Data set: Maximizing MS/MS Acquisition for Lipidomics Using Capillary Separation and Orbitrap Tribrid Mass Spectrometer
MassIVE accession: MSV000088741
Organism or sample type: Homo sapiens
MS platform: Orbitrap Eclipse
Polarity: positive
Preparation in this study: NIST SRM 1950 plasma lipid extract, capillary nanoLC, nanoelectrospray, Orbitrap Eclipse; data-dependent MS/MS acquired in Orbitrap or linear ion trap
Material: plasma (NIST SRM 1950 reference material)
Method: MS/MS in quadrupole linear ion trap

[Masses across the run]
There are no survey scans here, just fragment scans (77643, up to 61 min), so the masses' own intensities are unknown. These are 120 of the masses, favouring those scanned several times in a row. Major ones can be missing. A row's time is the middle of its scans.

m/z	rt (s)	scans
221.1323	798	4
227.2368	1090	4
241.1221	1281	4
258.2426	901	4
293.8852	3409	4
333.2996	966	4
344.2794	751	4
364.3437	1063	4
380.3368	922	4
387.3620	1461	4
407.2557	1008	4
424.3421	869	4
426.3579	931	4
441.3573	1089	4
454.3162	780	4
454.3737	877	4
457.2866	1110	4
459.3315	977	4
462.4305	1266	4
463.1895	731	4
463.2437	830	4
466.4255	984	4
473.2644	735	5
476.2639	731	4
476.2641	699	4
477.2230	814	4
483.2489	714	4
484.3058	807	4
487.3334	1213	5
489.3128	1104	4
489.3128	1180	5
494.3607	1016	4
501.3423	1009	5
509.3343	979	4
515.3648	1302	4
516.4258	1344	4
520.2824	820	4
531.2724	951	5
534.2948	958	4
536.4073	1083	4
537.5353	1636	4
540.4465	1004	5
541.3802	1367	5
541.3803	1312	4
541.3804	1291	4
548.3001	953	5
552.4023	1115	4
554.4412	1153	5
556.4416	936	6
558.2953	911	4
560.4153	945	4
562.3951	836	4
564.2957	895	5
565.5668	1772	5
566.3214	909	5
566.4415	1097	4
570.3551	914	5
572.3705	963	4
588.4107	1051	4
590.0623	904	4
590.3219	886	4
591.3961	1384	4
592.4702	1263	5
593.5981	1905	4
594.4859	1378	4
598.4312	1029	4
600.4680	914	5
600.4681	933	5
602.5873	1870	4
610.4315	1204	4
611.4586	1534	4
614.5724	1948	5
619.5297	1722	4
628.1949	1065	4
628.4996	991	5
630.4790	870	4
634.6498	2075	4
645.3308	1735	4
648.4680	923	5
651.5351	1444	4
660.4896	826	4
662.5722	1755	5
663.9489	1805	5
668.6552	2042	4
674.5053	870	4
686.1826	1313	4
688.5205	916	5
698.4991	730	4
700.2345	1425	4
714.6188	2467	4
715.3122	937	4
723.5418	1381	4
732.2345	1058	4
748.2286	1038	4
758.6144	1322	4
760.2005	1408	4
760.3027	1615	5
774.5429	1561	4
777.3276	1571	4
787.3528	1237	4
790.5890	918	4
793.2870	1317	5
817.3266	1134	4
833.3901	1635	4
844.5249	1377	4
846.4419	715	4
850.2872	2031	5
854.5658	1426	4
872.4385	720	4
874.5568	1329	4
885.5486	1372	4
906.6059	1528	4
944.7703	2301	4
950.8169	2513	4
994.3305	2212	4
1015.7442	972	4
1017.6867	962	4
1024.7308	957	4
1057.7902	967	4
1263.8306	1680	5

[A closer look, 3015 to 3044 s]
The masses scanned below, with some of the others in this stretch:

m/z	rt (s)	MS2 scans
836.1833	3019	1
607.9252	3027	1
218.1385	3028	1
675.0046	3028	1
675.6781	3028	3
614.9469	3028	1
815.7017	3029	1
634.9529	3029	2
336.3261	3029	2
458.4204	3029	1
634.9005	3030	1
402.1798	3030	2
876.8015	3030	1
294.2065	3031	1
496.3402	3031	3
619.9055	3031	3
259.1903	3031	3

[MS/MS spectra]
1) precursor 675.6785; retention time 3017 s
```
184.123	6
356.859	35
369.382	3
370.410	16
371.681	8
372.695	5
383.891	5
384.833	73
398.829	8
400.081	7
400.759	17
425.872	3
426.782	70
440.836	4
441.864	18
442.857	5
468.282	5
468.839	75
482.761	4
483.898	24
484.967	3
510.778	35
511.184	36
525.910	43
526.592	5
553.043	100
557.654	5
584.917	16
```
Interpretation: Reads as inorganic or metal-containing ion.

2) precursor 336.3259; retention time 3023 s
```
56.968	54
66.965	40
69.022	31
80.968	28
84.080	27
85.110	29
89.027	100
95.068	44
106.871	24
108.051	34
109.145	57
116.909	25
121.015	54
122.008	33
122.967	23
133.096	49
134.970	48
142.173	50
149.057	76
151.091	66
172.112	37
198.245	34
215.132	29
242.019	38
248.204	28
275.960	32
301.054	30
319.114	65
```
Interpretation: Formula: undetermined. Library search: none.

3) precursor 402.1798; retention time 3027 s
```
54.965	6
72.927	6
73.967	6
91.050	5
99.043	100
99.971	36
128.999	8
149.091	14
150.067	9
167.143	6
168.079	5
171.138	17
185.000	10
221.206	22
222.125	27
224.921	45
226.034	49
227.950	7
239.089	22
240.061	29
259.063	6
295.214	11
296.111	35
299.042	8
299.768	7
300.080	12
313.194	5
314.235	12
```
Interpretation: Formula: undetermined. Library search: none.

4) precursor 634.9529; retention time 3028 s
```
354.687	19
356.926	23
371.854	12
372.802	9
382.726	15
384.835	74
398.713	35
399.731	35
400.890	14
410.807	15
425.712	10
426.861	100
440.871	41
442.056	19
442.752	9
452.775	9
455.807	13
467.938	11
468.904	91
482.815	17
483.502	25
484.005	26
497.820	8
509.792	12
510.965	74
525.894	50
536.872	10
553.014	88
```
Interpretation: Reads as inorganic or metal-containing ion.

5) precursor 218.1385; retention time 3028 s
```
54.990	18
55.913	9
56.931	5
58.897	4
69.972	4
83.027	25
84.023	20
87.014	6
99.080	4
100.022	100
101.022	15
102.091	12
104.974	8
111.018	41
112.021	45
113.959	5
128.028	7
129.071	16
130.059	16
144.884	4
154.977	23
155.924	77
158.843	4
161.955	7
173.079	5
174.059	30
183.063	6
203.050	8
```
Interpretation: Ion formula probably C10H20NO4+. Much of the strong signal is not assigned to this ion.

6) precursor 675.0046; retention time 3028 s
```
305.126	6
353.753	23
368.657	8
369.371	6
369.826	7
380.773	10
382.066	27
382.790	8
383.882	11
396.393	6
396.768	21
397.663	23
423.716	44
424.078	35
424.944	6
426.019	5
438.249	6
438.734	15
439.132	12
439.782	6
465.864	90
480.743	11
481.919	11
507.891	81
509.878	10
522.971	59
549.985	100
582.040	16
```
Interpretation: Reads as inorganic or metal-containing ion.

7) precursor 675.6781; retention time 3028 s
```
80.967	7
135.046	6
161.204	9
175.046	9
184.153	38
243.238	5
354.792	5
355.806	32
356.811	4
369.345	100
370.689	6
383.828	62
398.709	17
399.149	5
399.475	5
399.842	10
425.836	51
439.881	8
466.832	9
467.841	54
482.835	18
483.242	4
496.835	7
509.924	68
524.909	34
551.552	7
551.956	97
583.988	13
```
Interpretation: Reads as inorganic or metal-containing ion.

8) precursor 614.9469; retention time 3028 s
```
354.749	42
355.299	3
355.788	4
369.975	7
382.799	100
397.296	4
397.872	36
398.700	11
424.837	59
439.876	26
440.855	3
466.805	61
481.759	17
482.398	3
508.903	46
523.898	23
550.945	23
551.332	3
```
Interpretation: Reads as inorganic or metal-containing ion.

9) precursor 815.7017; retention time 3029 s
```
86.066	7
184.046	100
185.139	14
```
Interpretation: Ion formula probably C47H96N2O6P+. This scan alone may not settle the call.

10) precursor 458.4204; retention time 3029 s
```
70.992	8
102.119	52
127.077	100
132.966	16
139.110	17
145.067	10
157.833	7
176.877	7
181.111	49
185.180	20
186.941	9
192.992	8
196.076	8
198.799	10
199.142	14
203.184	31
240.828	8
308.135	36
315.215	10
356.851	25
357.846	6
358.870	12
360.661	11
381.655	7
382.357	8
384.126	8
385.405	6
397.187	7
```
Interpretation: Formula: undetermined. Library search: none.

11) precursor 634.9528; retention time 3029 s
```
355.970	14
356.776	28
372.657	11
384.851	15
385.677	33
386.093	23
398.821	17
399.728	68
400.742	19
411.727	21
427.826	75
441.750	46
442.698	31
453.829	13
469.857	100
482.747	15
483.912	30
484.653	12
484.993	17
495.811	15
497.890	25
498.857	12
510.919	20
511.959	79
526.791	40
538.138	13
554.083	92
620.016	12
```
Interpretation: Reads as inorganic or metal-containing ion.

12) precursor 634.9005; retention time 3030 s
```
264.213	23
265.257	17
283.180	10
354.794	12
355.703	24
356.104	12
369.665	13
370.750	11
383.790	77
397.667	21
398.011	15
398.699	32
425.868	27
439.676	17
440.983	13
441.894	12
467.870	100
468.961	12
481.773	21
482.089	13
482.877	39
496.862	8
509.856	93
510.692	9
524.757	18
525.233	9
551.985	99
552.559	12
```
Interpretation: Reads as inorganic or metal-containing ion.

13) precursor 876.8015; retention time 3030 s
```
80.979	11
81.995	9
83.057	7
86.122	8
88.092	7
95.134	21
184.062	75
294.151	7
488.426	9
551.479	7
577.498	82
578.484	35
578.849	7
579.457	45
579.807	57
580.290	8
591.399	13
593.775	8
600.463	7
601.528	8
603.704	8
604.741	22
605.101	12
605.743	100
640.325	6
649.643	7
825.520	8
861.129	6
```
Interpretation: Ion formula probably C55H106NO6+.

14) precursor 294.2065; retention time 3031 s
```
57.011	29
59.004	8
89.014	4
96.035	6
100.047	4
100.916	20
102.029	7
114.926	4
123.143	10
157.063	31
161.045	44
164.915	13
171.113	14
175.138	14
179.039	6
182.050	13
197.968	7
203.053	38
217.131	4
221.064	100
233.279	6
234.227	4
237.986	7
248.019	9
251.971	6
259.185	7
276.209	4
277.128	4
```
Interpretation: Ion formula probably C17H28NO3+. Much of the strong signal is not assigned to this ion.

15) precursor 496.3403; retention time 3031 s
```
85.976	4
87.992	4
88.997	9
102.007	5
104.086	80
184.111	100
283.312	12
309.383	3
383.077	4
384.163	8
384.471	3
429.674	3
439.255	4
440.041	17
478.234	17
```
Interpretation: Ion formula probably C24H51NO7P+. This scan alone may not settle the call.

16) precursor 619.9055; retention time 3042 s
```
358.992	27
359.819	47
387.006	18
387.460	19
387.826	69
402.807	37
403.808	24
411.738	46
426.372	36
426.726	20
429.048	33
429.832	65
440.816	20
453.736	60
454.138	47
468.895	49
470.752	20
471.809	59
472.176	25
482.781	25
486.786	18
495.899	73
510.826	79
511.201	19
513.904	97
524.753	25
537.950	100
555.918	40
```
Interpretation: Reads as inorganic or metal-containing ion.

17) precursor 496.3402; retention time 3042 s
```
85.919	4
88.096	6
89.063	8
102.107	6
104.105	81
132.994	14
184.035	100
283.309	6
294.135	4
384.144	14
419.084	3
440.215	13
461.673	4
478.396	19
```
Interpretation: Ion formula probably C24H51NO7P+.

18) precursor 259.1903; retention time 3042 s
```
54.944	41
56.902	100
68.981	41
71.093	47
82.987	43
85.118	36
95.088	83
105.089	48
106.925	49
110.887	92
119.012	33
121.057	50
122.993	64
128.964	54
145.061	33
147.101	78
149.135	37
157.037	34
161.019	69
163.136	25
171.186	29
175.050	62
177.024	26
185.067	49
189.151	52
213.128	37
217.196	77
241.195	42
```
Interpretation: Ion formula probably C14H27O4+. Much of the strong signal is not assigned to this ion.

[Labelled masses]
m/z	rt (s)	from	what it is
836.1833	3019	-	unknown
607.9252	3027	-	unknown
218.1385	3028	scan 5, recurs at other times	tentatively C10H20NO4+ (the spectrum may be mixed) (perhaps background, or a peak's tail)
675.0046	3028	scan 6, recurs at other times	probably an inorganic or metal-containing ion (perhaps background, or a peak's tail)
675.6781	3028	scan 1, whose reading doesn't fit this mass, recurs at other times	unknown (perhaps background, or a peak's tail)
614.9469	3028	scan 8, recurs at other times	probably an inorganic or metal-containing ion (perhaps background, or a peak's tail)
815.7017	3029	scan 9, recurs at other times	tentatively C47H96N2O6P+ (perhaps background, or a peak's tail)
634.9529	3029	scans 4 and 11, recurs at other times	probably an inorganic or metal-containing ion (perhaps background, or a peak's tail)
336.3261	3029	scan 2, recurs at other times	unknown (perhaps background, or a peak's tail)
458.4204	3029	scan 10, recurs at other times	unknown (perhaps background, or a peak's tail)
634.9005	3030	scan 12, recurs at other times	probably an inorganic or metal-containing ion (perhaps background, or a peak's tail)
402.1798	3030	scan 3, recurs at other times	unknown (perhaps background, or a peak's tail)
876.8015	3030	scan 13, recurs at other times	tentatively C55H106NO6+ (perhaps background, or a peak's tail)
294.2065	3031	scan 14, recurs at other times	tentatively C17H28NO3+ (the spectrum may be mixed) (perhaps background, or a peak's tail)
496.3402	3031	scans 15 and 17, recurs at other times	tentatively C24H51NO7P+ (perhaps background, or a peak's tail)
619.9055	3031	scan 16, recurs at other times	probably an inorganic or metal-containing ion (perhaps background, or a peak's tail)
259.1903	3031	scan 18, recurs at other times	tentatively C14H27O4+ (the spectrum may be mixed) (perhaps background, or a peak's tail)